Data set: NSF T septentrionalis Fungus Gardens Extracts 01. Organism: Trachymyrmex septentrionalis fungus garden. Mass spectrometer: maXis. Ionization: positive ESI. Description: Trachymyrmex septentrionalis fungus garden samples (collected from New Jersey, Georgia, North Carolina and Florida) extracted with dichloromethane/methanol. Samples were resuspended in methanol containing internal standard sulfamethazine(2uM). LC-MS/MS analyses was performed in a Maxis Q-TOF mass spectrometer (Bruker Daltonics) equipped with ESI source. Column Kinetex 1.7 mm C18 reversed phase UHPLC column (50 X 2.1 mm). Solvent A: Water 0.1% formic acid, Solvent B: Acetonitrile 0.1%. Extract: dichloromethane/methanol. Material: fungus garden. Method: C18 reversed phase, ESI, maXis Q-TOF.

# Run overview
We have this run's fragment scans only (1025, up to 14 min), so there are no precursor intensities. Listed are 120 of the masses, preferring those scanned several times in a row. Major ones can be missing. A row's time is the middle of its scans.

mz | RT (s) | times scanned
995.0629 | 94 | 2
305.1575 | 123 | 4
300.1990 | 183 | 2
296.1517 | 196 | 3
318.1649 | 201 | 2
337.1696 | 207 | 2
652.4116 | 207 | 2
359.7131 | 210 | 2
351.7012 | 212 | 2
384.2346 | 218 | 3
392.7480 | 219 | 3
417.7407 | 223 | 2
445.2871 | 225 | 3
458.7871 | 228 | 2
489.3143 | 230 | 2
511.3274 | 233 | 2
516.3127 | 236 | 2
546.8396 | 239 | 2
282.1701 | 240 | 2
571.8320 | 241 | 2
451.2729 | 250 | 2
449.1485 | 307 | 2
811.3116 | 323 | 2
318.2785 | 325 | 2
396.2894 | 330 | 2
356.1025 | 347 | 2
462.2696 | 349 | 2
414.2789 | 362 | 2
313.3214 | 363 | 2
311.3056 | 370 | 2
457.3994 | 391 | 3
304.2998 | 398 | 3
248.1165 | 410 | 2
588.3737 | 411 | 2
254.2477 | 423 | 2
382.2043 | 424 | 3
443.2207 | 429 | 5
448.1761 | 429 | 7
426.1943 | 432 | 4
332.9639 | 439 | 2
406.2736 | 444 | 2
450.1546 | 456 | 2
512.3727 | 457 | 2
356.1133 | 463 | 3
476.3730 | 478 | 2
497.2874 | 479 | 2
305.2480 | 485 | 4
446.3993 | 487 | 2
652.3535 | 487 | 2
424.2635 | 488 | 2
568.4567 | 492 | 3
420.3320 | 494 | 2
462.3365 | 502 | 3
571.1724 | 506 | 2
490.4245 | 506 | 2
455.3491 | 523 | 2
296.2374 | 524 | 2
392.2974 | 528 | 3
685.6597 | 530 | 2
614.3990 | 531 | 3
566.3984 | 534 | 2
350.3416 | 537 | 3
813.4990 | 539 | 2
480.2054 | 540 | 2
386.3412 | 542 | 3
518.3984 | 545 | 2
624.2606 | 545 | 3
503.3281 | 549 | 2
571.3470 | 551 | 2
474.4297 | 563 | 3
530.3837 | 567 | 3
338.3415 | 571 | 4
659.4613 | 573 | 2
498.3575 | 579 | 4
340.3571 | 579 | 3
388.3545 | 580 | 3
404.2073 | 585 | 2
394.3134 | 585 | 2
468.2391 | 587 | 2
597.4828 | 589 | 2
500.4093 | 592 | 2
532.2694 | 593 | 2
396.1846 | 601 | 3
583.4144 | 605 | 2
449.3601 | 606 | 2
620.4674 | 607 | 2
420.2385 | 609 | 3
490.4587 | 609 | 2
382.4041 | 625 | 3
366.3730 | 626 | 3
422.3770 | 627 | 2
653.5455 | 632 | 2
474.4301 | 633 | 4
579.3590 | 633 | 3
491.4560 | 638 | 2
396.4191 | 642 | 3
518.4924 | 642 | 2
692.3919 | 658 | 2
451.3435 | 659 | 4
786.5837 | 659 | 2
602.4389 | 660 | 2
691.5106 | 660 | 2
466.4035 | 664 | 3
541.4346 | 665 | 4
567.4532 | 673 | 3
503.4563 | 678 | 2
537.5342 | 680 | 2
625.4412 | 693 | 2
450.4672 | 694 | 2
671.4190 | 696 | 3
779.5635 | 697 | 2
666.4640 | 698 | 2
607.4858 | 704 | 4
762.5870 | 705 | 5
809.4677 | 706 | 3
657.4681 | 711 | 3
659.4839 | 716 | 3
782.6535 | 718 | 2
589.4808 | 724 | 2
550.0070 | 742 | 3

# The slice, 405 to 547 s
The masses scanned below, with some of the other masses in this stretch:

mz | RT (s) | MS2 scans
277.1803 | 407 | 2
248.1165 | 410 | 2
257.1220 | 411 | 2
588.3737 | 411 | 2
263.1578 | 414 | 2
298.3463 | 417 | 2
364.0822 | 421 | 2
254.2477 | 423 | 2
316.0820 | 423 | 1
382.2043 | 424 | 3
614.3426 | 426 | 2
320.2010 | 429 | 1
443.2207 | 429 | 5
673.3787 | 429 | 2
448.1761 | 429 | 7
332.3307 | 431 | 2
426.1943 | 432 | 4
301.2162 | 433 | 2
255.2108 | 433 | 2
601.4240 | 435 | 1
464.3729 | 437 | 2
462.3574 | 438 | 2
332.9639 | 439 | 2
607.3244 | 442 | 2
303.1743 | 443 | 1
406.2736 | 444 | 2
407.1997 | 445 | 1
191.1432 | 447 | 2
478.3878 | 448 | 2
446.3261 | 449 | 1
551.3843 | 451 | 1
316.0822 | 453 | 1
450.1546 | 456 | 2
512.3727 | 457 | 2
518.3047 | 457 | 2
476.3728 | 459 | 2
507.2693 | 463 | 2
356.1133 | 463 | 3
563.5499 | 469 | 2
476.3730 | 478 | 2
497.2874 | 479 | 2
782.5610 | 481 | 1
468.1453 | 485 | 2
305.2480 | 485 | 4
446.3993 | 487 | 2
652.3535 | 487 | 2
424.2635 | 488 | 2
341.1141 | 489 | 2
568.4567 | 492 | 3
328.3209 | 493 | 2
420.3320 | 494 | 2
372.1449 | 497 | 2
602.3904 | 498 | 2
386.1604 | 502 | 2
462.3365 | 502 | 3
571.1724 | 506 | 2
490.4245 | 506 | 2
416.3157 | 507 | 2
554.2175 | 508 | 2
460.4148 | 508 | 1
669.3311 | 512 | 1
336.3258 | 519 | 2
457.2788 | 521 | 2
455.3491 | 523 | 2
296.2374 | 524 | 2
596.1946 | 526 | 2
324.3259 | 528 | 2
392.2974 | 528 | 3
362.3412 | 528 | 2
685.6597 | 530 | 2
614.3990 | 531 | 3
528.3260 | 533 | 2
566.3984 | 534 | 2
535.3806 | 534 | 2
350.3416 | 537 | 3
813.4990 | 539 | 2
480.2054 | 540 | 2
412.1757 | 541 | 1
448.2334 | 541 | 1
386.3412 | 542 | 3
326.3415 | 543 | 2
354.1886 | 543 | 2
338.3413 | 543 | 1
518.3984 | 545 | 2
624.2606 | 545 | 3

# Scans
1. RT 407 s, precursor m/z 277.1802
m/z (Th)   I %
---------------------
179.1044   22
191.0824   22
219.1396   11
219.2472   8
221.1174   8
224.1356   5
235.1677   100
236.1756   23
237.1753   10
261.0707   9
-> Ion formula C17H25O3+; adduct and structure open. A better scan would help confirm this.

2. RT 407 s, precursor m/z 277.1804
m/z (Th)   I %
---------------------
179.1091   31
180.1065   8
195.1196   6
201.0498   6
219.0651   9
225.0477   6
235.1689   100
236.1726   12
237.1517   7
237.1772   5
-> Best ion formula, uncertain: C17H25O3+. A better scan would help confirm this. (p = 0.86).
Peak formulas, by exact mass:
  235.1689 C15H23O2+ loss of C2H2O

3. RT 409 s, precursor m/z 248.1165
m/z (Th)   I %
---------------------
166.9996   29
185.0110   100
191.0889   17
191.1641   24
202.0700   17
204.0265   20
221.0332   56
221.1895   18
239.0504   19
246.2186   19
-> Best ion formula, uncertain: C10H19ClN3O2+. A better scan would help confirm this. Much of the strong signal is not assigned to this ion.

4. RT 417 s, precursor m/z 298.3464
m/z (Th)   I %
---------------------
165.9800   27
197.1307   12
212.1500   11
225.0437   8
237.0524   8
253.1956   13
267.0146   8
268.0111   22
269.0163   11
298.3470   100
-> Best ion formula, uncertain: C20H44N+.

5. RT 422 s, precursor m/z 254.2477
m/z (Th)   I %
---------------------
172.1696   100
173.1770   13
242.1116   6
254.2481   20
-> Ion formula C16H32NO+; adduct and structure open. (p = 0.98).
Peak formulas, by exact mass:
  172.1696 C10H22NO+ loss of C6H10
  254.2481 precursor
Chance of each structure for C16H31NO [M+H]+:
  13% N-cyclohexyldecanamide, CCCCCCCCCC(=O)NC1CCCCC1
  87% something else

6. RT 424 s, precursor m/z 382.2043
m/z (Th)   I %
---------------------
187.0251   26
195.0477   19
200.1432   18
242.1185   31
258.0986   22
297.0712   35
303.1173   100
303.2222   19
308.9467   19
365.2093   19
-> Best ion formula, uncertain: C20H32NO4S+. A better scan would help confirm this. Much of the strong signal is not assigned to this ion.

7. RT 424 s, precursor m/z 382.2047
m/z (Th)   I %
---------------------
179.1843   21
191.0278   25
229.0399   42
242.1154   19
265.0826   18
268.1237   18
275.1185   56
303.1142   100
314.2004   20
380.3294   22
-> Best ion formula, uncertain: C20H32NO4S+. A better scan would help confirm this. Much of the strong signal is not assigned to this ion.

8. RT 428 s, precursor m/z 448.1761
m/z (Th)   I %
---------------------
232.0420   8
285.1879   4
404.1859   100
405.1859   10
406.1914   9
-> Precursor loses CO2 to 404.1859. Formula candidates: C21H31NNaO6S+, score 0.12. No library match.

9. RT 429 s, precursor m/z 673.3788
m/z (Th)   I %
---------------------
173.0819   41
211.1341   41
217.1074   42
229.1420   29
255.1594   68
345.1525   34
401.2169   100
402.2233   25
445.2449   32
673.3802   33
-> Ion formula C34H57O13+; adduct and structure open. This ion alone may not settle the call. (p = 0.95).
Peak formulas, by exact mass:
  217.1074 C10H17O5+
  255.1594 C14H23O4+
  345.1525 C16H25O8+
  401.2169 C20H33O8+
  402.2233 C20H34O8+•
  445.2449 C22H37O9+
  673.3802 precursor

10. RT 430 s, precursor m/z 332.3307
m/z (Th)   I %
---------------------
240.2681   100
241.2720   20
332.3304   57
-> [M]+ of C23H42N; probably Benzyl-dimethyl-tetradecylammonium, CCCCCCCCCCCCCC[N+](C)(C)Cc1ccccc1 or a near isomer. (p = 0.71). Likely class: Benzene and substituted derivatives. A better scan would help confirm this.
Peak formulas, by exact mass:
  240.2681 C16H34N+ loss of C7H8
  332.3304 precursor

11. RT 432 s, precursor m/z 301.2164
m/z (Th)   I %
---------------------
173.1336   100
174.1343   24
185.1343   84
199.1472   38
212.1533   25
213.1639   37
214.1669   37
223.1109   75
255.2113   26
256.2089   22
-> Ion formula C20H29O2+; adduct and structure open.

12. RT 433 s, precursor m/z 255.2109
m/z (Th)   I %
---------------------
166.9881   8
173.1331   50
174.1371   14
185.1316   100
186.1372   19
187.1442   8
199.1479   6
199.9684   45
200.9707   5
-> Ion formula C19H27+; adduct and structure open. Possibly formed in the source. (p = 0.90).
Peak formulas, by exact mass:
  173.1331 C13H17+ loss of C6H10
  185.1316 C14H17+ loss of C5H10
  199.1479 C15H19+ loss of C4H8

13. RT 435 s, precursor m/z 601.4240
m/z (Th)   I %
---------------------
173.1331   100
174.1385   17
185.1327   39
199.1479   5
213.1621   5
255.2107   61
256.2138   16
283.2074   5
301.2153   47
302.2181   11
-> Ion formula C40H57O4+; adduct and structure open. (p = 0.99). Likely class: Prenol lipids.
Peak formulas, by exact mass:
  173.1331 C13H17+
  185.1327 C14H17+
  199.1479 C15H19+
  255.2107 C19H27+
  301.2153 C20H29O2+

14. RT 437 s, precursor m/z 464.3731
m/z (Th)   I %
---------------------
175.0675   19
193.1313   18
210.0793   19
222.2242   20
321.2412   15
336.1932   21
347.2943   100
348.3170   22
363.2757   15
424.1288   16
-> Best ion formula, uncertain: C28H50NO4+.

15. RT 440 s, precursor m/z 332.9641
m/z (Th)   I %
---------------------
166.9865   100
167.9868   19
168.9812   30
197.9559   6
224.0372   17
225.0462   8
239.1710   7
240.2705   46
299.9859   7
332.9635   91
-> Likely inorganic or metal-containing ion. A better scan would help confirm this. (p = 0.75)

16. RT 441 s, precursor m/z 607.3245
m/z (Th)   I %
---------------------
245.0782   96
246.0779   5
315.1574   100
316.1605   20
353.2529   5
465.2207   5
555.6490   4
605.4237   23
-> Best ion formula, uncertain: C34H48NaO8+. (p = 0.57).
Peak formulas, by exact mass:
  245.0782 C12H14NaO4+
  353.2529 C17H37O7+

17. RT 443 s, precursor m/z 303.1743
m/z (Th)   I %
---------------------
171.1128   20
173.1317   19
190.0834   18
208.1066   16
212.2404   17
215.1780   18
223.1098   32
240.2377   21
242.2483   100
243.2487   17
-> No formula scored well. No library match.

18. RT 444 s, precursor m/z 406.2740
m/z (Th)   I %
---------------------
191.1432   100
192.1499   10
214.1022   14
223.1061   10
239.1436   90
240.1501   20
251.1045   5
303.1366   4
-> C27H36NO2+; most likely C27H32O2 as [M+NH4]+. No structure assigned. (p = 0.93). Likely class: Benzene and substituted derivatives.
Peak formulas, by exact mass:
  191.1432 C13H19O+
  239.1436 C17H19O+
  240.1501 C17H20O+•

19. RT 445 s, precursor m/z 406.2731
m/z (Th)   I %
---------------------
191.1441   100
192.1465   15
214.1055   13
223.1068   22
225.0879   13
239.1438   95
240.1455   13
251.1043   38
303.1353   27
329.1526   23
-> Best ion formula, uncertain: C27H36NO2+. A better scan would help confirm this.

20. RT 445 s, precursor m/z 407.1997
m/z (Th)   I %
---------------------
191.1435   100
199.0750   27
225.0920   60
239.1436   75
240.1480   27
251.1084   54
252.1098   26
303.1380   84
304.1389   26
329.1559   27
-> No formula scored well. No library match.

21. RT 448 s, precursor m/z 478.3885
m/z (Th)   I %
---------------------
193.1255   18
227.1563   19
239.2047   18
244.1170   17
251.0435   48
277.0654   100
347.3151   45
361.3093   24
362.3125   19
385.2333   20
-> Best ion formula, uncertain: C29H52NO4+. A better scan would help confirm this. Much of the strong signal is not assigned to this ion.

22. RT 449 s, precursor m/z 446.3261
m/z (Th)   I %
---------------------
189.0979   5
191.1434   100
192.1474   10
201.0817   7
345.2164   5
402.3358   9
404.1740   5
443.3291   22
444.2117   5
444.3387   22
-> Ion formula C27H44NO4+; adduct and structure open. (p = 0.99).
Peak formulas, by exact mass:
  191.1434 C13H19O+
  402.3358 C26H44NO2+ loss of CO2

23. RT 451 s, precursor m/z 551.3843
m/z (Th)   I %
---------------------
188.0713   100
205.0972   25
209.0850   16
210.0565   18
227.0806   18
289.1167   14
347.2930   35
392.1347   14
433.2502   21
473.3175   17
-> Best ion formula, uncertain: C34H51N2O4+. (p = 0.54).
Peak formulas, by exact mass:
  188.0713 C11H10NO2+
  205.0972 C11H13N2O2+
  227.0806 C13H11N2O2+
  289.1167 C15H17N2O4+
  347.2930 C23H39O2+
  473.3175 C31H41N2O2+

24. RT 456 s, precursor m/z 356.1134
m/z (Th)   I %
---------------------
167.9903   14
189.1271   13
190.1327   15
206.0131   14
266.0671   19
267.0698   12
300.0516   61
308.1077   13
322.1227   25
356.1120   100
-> C20H22NOS2+; most likely C20H21NOS2 as [M+H]+. No structure assigned. A better scan would help confirm this. (p = 0.81).
Peak formulas, by exact mass:
  189.1271 C13H17O+
  266.0671 C13H16NOS2+ loss of C7H6
  267.0698 C16H13NOS+•
  300.0516 C16H14NOS2+ loss of C4H8
  356.1120 precursor

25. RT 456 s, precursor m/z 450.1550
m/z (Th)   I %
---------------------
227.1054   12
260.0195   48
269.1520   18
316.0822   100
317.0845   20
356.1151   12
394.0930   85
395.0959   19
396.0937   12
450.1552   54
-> Best ion formula, uncertain: C26H28NO2S2+. (p = 0.71).
Peak formulas, by exact mass:
  227.1054 C15H15O2+
  260.0195 C13H10NOS2+
  269.1520 C18H21O2+
  316.0822 C17H18NOS2+
  356.1151 C20H22NOS2+ loss of C6H6O
  394.0930 C22H20NO2S2+ loss of C4H8
  450.1552 precursor

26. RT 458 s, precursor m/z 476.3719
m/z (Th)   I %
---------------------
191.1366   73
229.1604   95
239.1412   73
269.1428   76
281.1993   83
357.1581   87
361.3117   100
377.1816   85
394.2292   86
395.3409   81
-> Best ion formula, uncertain: C29H50NO4+. A better scan would help confirm this. Much of the strong signal is not assigned to this ion.

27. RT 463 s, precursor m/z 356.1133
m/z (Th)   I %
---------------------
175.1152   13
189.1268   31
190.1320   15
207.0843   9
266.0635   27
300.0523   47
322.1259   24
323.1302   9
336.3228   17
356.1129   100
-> C20H22NOS2+; most likely C20H21NOS2 as [M+H]+. No structure assigned. (p = 0.85).
Peak formulas, by exact mass:
  189.1268 C13H17O+
  207.0843 C12H15OS+
  266.0635 C16H12NOS+ loss of C4H10S
  300.0523 C16H14NOS2+ loss of C4H8
  322.1259 C20H20NOS+ loss of H2S
  356.1129 precursor

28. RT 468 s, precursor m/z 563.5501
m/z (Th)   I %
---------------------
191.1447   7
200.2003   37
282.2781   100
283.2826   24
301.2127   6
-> Best ion formula, uncertain: C36H71N2O2+. A better scan would help confirm this. (p = 0.81).
Peak formulas, by exact mass:
  200.2003 C12H26NO+
  282.2781 C18H36NO+

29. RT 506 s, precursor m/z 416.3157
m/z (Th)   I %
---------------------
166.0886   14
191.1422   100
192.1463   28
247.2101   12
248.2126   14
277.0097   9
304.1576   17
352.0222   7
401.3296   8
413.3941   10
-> Ion formula C26H42NO3+; adduct and structure open. (p = 0.97).
Peak formulas, by exact mass:
  191.1422 C13H19O+
  248.2126 C17H28O+•

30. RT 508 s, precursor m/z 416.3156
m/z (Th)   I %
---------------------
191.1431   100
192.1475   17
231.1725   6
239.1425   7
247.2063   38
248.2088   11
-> Ion formula C26H42NO3+; adduct and structure open. (p = 0.95).
Peak formulas, by exact mass:
  191.1431 C13H19O+
  247.2063 C17H27O+

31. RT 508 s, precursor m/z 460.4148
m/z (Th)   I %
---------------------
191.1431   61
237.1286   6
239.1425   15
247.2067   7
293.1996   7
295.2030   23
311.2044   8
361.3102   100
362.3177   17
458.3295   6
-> Ion formula C30H54NO2+; adduct and structure open. (p = 0.97).
Peak formulas, by exact mass:
  191.1431 C13H19O+
  361.3102 C24H41O2+ loss of C6H13N
  362.3177 C24H42O2+•

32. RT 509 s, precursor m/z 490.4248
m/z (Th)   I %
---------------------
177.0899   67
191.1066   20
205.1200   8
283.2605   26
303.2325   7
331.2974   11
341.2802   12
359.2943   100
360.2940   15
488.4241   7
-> Ion formula C31H56NO3+; adduct and structure open. (p = 0.90).
Peak formulas, by exact mass:
  177.0899 C11H13O2+
  191.1066 C12H15O2+
  303.2325 C20H31O2+
  359.2943 C24H39O2+

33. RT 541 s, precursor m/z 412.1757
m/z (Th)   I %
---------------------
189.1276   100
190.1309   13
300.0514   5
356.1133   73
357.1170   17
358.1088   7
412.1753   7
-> Likely metal adduct ion. (p = 0.54)

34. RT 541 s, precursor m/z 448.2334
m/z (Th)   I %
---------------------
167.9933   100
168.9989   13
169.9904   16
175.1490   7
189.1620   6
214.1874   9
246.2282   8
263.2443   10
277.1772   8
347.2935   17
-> C25H38NO2S2+; most likely C25H37NO2S2 as [M+H]+. No structure assigned. A better scan would help confirm this. (p = 0.73).
Peak formulas, by exact mass:
  167.9933 C7H6NS2+
Chance of each structure for C25H37NO2S2 [M+H]+:
  14% CCCCCCC(O)CC=CCCCCCCCC(=O)Sc1nc2ccccc2s1 (in silico)
  86% something else

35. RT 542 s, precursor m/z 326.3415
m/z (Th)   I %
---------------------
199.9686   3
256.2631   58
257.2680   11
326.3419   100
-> C21H44NO+; most likely C21H43NO as [M+H]+. No structure assigned. (p = 0.98). Likely class: Fatty Acyls.
Peak formulas, by exact mass:
  256.2631 C16H34NO+ loss of C5H10
  326.3419 precursor
Chance of each structure for C21H43NO [M+H]+:
  16% amylamine-C16:0, CCCCCCCCCCCCCCCC(=O)NCCCCC
  10% N-(3-methylbutyl)hexadecanamide, CCCCCCCCCCCCCCCC(=O)NCCC(C)C
  6% CCCCCCCCCCCCCCCC(=O)NCC(C)CC (in silico)
  68% something else

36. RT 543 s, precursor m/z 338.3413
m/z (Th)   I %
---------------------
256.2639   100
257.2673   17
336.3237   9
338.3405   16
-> [M+H]+ of C22H43NO; probably N-cyclohexylhexadecanamide, CCCCCCCCCCCCCCCC(=O)NC1CCCCC1 or a near isomer. (p = 0.74). Likely class: Fatty Acyls.
Peak formulas, by exact mass:
  256.2639 C16H34NO+ loss of C6H10
  338.3405 precursor

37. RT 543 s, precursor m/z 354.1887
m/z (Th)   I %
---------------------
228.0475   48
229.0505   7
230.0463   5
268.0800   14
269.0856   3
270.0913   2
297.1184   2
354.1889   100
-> Best ion formula, uncertain: C22H28NOS+. (p = 0.61).
Peak formulas, by exact mass:
  228.0475 C13H10NOS+
  268.0800 C16H14NOS+ loss of C6H14
  354.1889 precursor

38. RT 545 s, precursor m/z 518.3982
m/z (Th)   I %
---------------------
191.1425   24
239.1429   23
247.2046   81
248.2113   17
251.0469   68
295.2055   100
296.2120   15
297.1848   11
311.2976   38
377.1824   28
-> C35H52NO2+; most likely C35H48O2 as [M+NH4]+. No structure assigned. (p = 0.89).
Peak formulas, by exact mass:
  191.1425 C13H19O+
  239.1429 C17H19O+
  247.2046 C17H27O+
  295.2055 C21H27O+
  296.2120 C21H28O+•
  297.1848 C20H25O2+

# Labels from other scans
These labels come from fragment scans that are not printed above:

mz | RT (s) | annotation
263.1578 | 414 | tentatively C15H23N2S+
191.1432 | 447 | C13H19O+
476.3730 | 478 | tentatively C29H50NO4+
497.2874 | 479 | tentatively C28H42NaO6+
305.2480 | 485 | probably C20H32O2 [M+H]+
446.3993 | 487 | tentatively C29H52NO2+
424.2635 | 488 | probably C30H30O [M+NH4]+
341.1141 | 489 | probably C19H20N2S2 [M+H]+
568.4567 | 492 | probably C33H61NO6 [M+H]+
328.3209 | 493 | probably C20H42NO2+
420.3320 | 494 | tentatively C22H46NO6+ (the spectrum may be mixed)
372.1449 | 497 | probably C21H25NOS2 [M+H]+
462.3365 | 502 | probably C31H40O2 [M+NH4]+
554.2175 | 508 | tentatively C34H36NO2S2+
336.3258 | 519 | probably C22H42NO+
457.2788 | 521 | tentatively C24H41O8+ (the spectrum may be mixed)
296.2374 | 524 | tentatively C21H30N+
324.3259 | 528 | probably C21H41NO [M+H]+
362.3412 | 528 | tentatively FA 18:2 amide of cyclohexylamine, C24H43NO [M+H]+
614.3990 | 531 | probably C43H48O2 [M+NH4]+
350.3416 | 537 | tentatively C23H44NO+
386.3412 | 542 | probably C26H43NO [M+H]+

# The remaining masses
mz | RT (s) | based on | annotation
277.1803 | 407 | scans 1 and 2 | probably C17H25O3+
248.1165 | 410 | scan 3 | tentatively C10H19ClN3O2+ (the spectrum may be mixed)
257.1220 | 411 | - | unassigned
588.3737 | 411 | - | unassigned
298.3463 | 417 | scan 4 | tentatively C20H44N+
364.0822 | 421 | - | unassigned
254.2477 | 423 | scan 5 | C16H32NO+
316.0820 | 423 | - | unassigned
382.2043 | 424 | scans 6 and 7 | tentatively C20H32NO4S+ (the spectrum may be mixed)
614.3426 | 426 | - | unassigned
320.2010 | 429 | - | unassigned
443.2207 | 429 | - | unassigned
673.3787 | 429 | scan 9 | probably C34H57O13+
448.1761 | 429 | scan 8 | unassigned
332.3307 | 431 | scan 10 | likely Benzyl-dimethyl-tetradecylammonium or an isomer, C23H42N [M]+, usually a lab contaminant
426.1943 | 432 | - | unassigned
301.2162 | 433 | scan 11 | probably C20H29O2+
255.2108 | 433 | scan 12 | probably C19H27+
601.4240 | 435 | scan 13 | C40H57O4+
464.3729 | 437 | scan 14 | tentatively C28H50NO4+
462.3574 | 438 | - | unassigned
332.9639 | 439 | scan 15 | probably an inorganic or metal-containing ion
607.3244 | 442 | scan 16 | tentatively C34H48NaO8+
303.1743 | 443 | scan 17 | unassigned
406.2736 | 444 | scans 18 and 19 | probably C27H32O2 [M+NH4]+
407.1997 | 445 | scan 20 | unassigned
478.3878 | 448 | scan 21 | tentatively C29H52NO4+ (the spectrum may be mixed)
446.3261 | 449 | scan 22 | C27H44NO4+
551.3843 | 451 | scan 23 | tentatively C34H51N2O4+
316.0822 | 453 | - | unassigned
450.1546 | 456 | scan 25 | tentatively C26H28NO2S2+
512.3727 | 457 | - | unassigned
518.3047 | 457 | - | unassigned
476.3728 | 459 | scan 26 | tentatively C29H50NO4+ (the spectrum may be mixed)
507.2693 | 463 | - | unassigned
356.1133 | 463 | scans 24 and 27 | probably C20H21NOS2 [M+H]+
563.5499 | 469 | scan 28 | tentatively C36H71N2O2+
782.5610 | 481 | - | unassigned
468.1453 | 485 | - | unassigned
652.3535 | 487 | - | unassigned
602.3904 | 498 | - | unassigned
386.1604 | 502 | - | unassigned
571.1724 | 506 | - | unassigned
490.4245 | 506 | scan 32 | C31H56NO3+
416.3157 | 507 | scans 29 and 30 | C26H42NO3+
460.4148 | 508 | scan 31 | C30H54NO2+
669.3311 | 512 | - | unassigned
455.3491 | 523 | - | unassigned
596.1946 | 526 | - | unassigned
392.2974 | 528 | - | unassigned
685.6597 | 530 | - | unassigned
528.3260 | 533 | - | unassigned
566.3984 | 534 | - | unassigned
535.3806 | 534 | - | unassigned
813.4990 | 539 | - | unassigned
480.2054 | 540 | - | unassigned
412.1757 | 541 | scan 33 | probably a metal adduct ion
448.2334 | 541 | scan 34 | probably C25H37NO2S2 [M+H]+
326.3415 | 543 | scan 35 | probably C21H43NO [M+H]+
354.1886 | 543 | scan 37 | tentatively C22H28NOS+
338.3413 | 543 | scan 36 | likely N-cyclohexylhexadecanamide or an isomer, C22H43NO [M+H]+, usually a lab contaminant
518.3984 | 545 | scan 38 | probably C35H48O2 [M+NH4]+
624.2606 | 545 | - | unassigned